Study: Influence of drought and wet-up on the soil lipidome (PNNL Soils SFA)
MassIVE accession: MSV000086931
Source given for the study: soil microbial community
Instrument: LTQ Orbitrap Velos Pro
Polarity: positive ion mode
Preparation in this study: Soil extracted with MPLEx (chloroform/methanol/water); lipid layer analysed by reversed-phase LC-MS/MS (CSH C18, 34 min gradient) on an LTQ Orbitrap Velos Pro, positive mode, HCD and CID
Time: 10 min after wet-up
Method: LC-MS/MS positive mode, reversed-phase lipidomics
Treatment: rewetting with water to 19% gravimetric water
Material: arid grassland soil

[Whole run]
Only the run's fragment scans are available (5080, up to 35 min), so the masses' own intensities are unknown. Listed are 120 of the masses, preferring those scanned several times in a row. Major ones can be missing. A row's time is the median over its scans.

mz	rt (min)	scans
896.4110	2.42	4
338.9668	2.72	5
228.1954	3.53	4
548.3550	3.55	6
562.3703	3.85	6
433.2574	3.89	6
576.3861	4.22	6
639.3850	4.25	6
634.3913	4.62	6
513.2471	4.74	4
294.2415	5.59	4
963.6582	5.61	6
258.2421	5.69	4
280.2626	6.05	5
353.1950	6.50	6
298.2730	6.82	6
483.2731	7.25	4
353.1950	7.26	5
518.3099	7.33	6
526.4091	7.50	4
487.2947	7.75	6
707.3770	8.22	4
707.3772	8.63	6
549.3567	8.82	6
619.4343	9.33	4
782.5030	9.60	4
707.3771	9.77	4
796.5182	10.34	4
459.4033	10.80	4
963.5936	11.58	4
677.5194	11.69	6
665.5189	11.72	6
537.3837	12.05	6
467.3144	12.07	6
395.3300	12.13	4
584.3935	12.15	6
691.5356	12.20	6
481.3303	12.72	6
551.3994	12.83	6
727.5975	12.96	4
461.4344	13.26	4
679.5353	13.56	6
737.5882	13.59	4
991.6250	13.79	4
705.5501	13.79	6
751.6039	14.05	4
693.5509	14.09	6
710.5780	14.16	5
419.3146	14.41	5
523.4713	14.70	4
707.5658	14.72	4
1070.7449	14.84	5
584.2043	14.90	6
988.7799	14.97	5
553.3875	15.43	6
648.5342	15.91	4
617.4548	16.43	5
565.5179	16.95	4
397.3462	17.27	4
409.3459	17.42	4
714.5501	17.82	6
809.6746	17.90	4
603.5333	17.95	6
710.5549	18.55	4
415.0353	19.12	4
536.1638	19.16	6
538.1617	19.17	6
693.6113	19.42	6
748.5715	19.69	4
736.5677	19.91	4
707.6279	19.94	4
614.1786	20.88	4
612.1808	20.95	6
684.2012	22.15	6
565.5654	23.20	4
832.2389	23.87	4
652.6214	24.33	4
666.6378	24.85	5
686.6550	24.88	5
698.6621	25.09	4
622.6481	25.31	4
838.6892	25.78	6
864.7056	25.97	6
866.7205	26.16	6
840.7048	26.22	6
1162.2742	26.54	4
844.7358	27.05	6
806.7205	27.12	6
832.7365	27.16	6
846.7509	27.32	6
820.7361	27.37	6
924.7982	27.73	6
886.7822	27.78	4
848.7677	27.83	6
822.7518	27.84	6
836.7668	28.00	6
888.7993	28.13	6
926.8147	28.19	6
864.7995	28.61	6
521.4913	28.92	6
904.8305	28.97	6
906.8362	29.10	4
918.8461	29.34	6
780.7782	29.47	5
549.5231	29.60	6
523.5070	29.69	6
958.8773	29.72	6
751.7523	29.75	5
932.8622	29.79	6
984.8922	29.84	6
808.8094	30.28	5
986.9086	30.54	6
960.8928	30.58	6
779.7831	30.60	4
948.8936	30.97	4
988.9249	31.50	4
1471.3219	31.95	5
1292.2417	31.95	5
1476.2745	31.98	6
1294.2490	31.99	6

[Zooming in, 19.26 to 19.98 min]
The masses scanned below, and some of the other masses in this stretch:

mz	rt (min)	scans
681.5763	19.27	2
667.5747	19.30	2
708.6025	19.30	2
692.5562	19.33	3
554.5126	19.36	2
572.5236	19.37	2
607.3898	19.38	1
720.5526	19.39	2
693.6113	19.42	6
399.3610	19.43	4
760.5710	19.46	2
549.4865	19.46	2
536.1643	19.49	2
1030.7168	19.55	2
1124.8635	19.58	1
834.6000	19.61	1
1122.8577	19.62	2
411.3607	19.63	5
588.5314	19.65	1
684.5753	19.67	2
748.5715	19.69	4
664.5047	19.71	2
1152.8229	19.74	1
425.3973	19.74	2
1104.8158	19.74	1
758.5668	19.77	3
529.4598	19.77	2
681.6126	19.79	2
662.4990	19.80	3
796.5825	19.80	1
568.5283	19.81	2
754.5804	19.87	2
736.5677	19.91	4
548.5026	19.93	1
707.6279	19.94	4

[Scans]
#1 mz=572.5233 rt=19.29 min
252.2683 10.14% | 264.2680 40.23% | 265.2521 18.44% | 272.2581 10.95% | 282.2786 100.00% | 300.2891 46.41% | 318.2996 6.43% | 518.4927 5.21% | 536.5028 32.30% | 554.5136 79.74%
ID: A weak lead: Cer 34:0;O4, C34H69NO5, [M+H]+.
Peak assignments: 252.2683 C17H34N+; 264.2680 C18H34N+; 265.2521 C18H33O+; 272.2581 C16H34NO2+; 282.2786 C18H36NO+; 300.2891 C18H38NO2+; 318.2996 C18H40NO3+; 518.4927 C34H64NO2+ (loss of 3 H2O); 536.5028 C34H66NO3+ (loss of 2 H2O); 554.5136 C34H68NO4+ (loss of H2O)

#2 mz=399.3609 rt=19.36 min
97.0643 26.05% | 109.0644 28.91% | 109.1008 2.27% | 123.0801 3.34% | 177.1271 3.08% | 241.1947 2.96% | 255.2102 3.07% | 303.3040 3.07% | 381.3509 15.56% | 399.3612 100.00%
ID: Tentatively campest-4-en-3-one, CC(C)C(C)CCC(C)C1CCC2C3CCC4=CC(=O)CCC4(C)C3CCC12C (C28H46O, [M+H]+).
Ranked candidates for C28H46O [M+H]+: campest-4-en-3-one, CC(C)C(C)CCC(C)C1CCC2C3CCC4=CC(=O)CCC4(C)C3CCC12C 0.67; CCC(C)CCCC(C)C1CCC2C3CCC4=CC(=O)CCC4(C)C3CCC12C 0.03; none of these 0.30
Peak assignments: 97.0643 C6H9O+; 109.0644 C7H9O+; 109.1008 C8H13+; 123.0801 C8H11O+; 177.1271 C12H17O+; 241.1947 C18H25+ (loss of C10H22O); 255.2102 C19H27+ (loss of C9H20O); 303.3040 C22H39+ (loss of C6H8O); 381.3509 C28H45+ (loss of H2O); 399.3612 precursor

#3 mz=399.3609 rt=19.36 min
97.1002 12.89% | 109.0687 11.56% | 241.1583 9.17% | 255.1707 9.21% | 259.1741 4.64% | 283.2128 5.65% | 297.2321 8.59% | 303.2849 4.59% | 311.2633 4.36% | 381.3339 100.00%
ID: Ion formula C28H47O+; adduct and structure open. This scan alone may not settle the call. Much of the strong signal is not assigned to this ion.

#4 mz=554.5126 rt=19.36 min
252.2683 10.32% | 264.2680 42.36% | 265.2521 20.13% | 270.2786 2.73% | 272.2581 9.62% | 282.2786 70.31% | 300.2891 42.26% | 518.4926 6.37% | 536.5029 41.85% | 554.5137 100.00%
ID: Comes out with scan 1, and together they fit one molecule, C34H69NO5, as [M+H]+ there and [M+H-H2O]+ here. Without that clue: Probably Cer 34:1;O3, C34H67NO4, as [M+H]+.
Peak assignments: 252.2683 C17H34N+; 264.2680 C18H34N+; 265.2521 C18H33O+; 272.2581 C16H34NO2+; 282.2786 C18H36NO+; 300.2891 C18H38NO2+; 518.4926 C34H64NO2+ (loss of 2 H2O); 536.5029 C34H66NO3+ (loss of H2O); 554.5137 precursor

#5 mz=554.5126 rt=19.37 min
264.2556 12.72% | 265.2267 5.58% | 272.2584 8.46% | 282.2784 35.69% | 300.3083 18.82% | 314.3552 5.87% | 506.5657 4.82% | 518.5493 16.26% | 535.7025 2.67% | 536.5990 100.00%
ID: Comes out with scan 1, and together they fit one molecule, C34H69NO5, as [M+H]+ there and [M+H-H2O]+ here. The ion is then C34H68NO4+.

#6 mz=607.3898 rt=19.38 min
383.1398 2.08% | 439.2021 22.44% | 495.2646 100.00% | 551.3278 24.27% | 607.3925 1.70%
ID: Likely formula C38H55O4P ([M+H]+, ion C38H56O4P+). Likely class: Organic phosphoric acids and derivatives.
Ranked candidates for C38H55O4P [M+H]+: CC(C)(C)c1ccc(OP(=O)(Oc2ccc(C(C)(C)C)cc2C(C)(C)C)Oc2ccc(C(C)(C)C)cc2C(C)(C)C)cc1 (in silico) 0.16; (2-tert-butylphenyl) bis(2,4-ditert-butylphenyl) phosphate, CC(C)(C)c1ccc(OP(=O)(Oc2ccccc2C(C)(C)C)Oc2ccc(C(C)(C)C)cc2C(C)(C)C)c(C(C)(C)C)c1 0.04; none of these 0.80
Peak assignments: 439.2021 C26H32O4P+ (loss of C12H24); 495.2646 C30H40O4P+ (loss of C8H16); 551.3278 C34H48O4P+ (loss of C4H8); 607.3925 precursor

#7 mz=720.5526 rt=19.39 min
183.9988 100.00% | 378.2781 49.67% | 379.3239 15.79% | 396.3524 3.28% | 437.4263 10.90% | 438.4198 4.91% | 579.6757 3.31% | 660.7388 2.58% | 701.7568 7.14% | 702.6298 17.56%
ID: Best ion formula, uncertain: C39H79NO8P+.

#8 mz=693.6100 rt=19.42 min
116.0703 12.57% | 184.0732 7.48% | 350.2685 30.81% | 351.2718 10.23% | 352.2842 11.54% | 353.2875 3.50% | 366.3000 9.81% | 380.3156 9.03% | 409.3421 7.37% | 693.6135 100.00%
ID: Fragments with one fitting formula: 116.0703 C5H10NO2+. Candidate ion formulas, none certain: C42H81N2O5+ 0.12. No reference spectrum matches.

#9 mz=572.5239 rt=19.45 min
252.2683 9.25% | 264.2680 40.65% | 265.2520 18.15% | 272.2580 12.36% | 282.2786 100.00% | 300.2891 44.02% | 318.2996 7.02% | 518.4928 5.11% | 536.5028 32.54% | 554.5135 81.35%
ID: A weak lead: Cer 34:0;O4, C34H69NO5, [M+H]+.
Peak assignments: 252.2683 C17H34N+; 264.2680 C18H34N+; 265.2520 C18H33O+; 272.2580 C16H34NO2+; 282.2786 C18H36NO+; 300.2891 C18H38NO2+; 318.2996 C18H40NO3+; 518.4928 C34H64NO2+ (loss of 3 H2O); 536.5028 C34H66NO3+ (loss of 2 H2O); 554.5135 C34H68NO4+ (loss of H2O)

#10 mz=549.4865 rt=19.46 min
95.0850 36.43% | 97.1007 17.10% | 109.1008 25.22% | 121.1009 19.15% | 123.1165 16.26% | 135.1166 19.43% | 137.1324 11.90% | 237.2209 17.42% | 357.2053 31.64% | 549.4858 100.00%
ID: Fragments with one fitting formula: 137.1324 C10H17+, 135.1166 C10H15+, 123.1165 C9H15+, 121.1009 C9H13+, 109.1008 C8H13+, 97.1007 C7H13+, 95.0850 C7H11+. Formula: undetermined. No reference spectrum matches.

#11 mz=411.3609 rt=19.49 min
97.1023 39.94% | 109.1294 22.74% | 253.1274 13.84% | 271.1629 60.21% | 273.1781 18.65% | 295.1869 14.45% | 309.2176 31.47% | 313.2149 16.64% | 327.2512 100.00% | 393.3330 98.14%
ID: Ion formula C29H47O+; adduct and structure open. This scan alone may not settle the call. Much of the strong signal is not assigned to this ion.

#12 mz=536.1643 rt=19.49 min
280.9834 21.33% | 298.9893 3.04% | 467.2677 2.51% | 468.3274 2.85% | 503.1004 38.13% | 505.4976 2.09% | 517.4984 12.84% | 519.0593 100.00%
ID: Reads as siloxane background ion. This scan alone may not settle the call.

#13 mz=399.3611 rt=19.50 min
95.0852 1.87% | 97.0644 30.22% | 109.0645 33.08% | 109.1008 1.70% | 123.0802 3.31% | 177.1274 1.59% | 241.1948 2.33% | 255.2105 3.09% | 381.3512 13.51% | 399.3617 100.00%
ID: Tentatively campest-4-en-3-one, CC(C)C(C)CCC(C)C1CCC2C3CCC4=CC(=O)CCC4(C)C3CCC12C (C28H46O, [M+H]+). Likely class: Steroids and steroid derivatives.
Ranked candidates for C28H46O [M+H]+: campest-4-en-3-one, CC(C)C(C)CCC(C)C1CCC2C3CCC4=CC(=O)CCC4(C)C3CCC12C 0.68; CCC(C)CCCC(C)C1CCC2C3CCC4=CC(=O)CCC4(C)C3CCC12C 0.03; none of these 0.29
Peak assignments: 95.0852 C7H11+; 97.0644 C6H9O+; 109.0645 C7H9O+; 109.1008 C8H13+; 123.0802 C8H11O+; 177.1274 C12H17O+; 241.1948 C18H25+ (loss of C10H22O); 255.2105 C19H27+ (loss of C9H20O); 381.3512 C28H45+ (loss of H2O); 399.3617 precursor

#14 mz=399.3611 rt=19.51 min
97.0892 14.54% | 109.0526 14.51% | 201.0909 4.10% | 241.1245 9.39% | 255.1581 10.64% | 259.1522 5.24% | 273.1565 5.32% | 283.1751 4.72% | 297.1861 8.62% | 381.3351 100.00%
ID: Ion formula C28H47O+; adduct and structure open. This scan alone may not settle the call. Much of the strong signal is not assigned to this ion.

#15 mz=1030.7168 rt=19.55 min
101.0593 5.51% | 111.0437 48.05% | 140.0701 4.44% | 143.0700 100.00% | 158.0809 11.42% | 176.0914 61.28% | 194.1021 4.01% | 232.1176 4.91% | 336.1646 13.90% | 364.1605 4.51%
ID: Fragments with one fitting formula: 158.0809 C7H12NO3+, 143.0700 C7H11O3+, 111.0437 C6H7O2+, 101.0593 C5H9O2+. Formula: undetermined. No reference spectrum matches.

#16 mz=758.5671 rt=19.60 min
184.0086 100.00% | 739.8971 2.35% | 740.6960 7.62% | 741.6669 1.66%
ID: Ion formula C42H81NO8P+; adduct and structure open.

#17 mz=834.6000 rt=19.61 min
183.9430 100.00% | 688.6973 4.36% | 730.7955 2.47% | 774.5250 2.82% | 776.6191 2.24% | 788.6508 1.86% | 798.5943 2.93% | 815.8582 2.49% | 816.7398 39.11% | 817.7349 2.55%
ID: Best ion formula, uncertain: C48H85NO8P+. This scan alone may not settle the call. Much of the strong signal is not assigned to this ion.

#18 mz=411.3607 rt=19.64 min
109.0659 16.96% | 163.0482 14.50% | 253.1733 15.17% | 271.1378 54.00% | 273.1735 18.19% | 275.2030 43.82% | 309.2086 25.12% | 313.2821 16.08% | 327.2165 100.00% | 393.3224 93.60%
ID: Ion formula C29H47O+; adduct and structure open. This scan alone may not settle the call. Much of the strong signal is not assigned to this ion.

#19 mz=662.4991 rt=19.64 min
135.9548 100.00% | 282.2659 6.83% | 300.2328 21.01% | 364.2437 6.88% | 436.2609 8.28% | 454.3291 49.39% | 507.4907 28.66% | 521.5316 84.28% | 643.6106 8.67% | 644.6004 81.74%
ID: Reads as inorganic or metal-containing ion. This scan alone may not settle the call.

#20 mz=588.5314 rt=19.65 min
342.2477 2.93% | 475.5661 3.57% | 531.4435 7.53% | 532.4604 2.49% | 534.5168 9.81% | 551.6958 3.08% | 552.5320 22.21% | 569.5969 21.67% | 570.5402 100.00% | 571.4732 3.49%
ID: Reads as inorganic or metal-containing ion.

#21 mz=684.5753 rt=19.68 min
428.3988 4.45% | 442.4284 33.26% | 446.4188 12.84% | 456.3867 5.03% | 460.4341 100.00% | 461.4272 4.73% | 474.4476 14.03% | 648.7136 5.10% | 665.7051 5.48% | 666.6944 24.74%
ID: Likely formula C40H77NO7 ([M+H]+, ion C40H78NO7+). This scan alone may not settle the call.
Peak assignments: 446.4188 C26H56NO4+; 460.4341 C27H58NO4+

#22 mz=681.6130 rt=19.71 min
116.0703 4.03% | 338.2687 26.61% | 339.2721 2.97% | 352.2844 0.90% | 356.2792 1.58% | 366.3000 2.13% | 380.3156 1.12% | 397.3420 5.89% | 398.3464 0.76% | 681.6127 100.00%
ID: Best ion formula, uncertain: C41H81N2O5+.
Ranked candidates for C41H80N2O5 [M+H]+: CCCCCCCCCCCCCCCCCC(=O)OC(CCCCCCCCC)CCCCCCCC(=O)NC(CCCN)C(=O)O 0.24; CCCCCCCCCCCCCCCCCC(=O)OC(CCCCCCCCCCCCCCC)CC(=O)NC(CCCN)C(=O)O 0.11; 5-amino-2-(9-hexadecanoyloxyicosanoylamino)pentanoic acid, CCCCCCCCCCCCCCCC(=O)OC(CCCCCCCCCCC)CCCCCCCC(=O)NC(CCCN)C(=O)O 0.06; none of these 0.59
Peak assignments: 116.0703 C5H10NO2+; 338.2687 C20H36NO3+; 356.2792 C20H38NO4+; 366.3000 C22H40NO3+; 380.3156 C23H42NO3+; 397.3420 C23H45N2O3+; 681.6127 precursor

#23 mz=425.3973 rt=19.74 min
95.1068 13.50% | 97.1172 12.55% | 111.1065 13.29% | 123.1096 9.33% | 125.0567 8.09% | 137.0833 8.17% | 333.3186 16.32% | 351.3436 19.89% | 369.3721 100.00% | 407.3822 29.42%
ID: Best ion formula, uncertain: C27H53O3+.

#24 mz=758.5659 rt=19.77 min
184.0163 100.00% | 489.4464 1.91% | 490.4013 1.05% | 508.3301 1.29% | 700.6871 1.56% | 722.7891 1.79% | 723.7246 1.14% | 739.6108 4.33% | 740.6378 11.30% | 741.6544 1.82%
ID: A weak lead: PC 34:2, C42H80NO8P, [M+H]+. This scan alone may not settle the call.
Peak assignments: 184.0163 C7H7NO3P+

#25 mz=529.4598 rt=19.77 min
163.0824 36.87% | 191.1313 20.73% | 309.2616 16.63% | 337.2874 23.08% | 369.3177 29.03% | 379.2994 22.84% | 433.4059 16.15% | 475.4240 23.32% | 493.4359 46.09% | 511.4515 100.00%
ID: Best ion formula, uncertain: C35H61O3+.

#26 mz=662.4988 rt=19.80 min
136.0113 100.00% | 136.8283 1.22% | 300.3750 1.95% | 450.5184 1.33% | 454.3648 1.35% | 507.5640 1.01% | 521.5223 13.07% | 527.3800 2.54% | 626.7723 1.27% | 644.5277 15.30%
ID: Reads as inorganic or metal-containing ion. This scan alone may not settle the call.

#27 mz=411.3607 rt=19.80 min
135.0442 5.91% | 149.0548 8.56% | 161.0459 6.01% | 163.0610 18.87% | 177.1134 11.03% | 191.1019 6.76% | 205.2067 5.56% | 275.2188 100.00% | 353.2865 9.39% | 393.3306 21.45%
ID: Ion formula C29H47O+; adduct and structure open. This scan alone may not settle the call. Much of the strong signal is not assigned to this ion.

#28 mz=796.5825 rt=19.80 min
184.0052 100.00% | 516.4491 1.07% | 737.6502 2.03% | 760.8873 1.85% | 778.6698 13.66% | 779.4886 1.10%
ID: Best ion formula, uncertain: C45H83NO8P+. Much of the strong signal is not assigned to this ion.

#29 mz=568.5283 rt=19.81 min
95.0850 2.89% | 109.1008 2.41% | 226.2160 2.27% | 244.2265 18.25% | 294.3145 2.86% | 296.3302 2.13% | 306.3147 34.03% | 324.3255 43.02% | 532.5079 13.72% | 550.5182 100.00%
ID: A weak lead: Cer 35:1;O3, C35H69NO4, [M+H]+.
Peak assignments: 244.2265 C14H30NO2+; 306.3147 C21H40N+; 324.3255 C21H42NO+; 532.5079 C35H66NO2+ (loss of 2 H2O); 550.5182 C35H68NO3+ (loss of H2O)

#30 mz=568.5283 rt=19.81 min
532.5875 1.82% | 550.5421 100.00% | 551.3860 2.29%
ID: Best ion formula, uncertain: C35H70NO4+. Much of the strong signal is not assigned to this ion.

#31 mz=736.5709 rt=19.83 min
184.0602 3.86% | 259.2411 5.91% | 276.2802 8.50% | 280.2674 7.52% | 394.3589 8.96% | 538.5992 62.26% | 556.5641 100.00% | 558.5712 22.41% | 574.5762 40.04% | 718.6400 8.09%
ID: Ion formula C43H78NO8+; adduct and structure open. This scan alone may not settle the call.

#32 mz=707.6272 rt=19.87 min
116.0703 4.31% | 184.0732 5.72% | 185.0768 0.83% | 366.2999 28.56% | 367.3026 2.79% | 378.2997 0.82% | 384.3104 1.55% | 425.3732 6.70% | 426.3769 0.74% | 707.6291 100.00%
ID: Candidate ion formulas, none certain: C43H83N2O5+ 0.75. Under C43H83N2O5+: peaks explained: 425.3732 C25H49N2O3+, 384.3104 C22H42NO4+, 366.2999 C22H40NO3+, 116.0703 C5H10NO2+. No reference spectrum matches.

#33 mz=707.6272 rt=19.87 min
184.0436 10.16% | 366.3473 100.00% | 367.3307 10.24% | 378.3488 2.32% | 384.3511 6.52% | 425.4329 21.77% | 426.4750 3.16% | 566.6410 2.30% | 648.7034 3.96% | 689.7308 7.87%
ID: Candidate ion formulas, none certain: C43H83N2O5+ 0.58. Under C43H83N2O5+: fragments: 425.4329 C28H57O2+, 367.3307 C22H43N2O2+. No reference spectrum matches.

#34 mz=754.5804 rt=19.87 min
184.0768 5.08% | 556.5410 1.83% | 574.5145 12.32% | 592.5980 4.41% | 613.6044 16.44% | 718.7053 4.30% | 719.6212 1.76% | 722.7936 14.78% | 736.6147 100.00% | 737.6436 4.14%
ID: Best ion formula, uncertain: C43H80NO9+. Another ion of the same compound would help confirm this. Much of the strong signal is not assigned to this ion.

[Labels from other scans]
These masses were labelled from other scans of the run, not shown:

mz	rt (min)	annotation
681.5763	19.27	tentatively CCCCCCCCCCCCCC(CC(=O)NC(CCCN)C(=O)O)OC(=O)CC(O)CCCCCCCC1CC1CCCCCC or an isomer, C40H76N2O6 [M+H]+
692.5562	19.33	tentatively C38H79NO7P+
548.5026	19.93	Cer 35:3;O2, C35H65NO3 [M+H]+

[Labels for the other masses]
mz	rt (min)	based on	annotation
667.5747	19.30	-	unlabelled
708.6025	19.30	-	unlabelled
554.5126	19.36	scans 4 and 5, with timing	likely Cer 34:1;O3, C34H67NO4 [M+H]+, though it may just be [M+H-H2O]+ of the molecule that gives 572.5236 (tentatively Cer 34:0;O4)
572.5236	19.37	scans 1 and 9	tentatively Cer 34:0;O4, C34H69NO5 [M+H]+
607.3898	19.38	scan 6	probably C38H55O4P [M+H]+
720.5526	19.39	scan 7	tentatively C39H79NO8P+
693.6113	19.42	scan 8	unlabelled
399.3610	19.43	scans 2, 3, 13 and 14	tentatively campest-4-en-3-one, C28H46O [M+H]+
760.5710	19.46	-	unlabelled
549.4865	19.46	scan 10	unlabelled
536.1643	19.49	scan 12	probably a siloxane background ion
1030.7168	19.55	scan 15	unlabelled
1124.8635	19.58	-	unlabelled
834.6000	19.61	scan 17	tentatively C48H85NO8P+ (the spectrum may be mixed)
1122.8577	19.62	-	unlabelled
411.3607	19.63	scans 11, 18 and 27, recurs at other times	probably C29H47O+ (the spectrum may be mixed) (perhaps background, or a peak's tail)
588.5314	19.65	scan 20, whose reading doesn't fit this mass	unlabelled
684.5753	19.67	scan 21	probably C40H77NO7 [M+H]+
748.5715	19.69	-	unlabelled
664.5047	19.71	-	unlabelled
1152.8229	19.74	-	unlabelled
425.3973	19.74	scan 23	tentatively C27H53O3+
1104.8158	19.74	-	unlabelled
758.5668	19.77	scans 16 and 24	tentatively PC 34:2, C42H80NO8P [M+H]+
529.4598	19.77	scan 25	tentatively C35H61O3+
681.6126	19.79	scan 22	tentatively C41H81N2O5+
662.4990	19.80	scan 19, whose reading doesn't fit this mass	unlabelled
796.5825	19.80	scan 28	tentatively C45H83NO8P+ (the spectrum may be mixed)
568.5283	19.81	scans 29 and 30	tentatively Cer 35:1;O3, C35H69NO4 [M+H]+
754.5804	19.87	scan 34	tentatively C43H80NO9+ (the spectrum may be mixed)
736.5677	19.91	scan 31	probably C43H78NO8+
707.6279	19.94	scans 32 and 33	unlabelled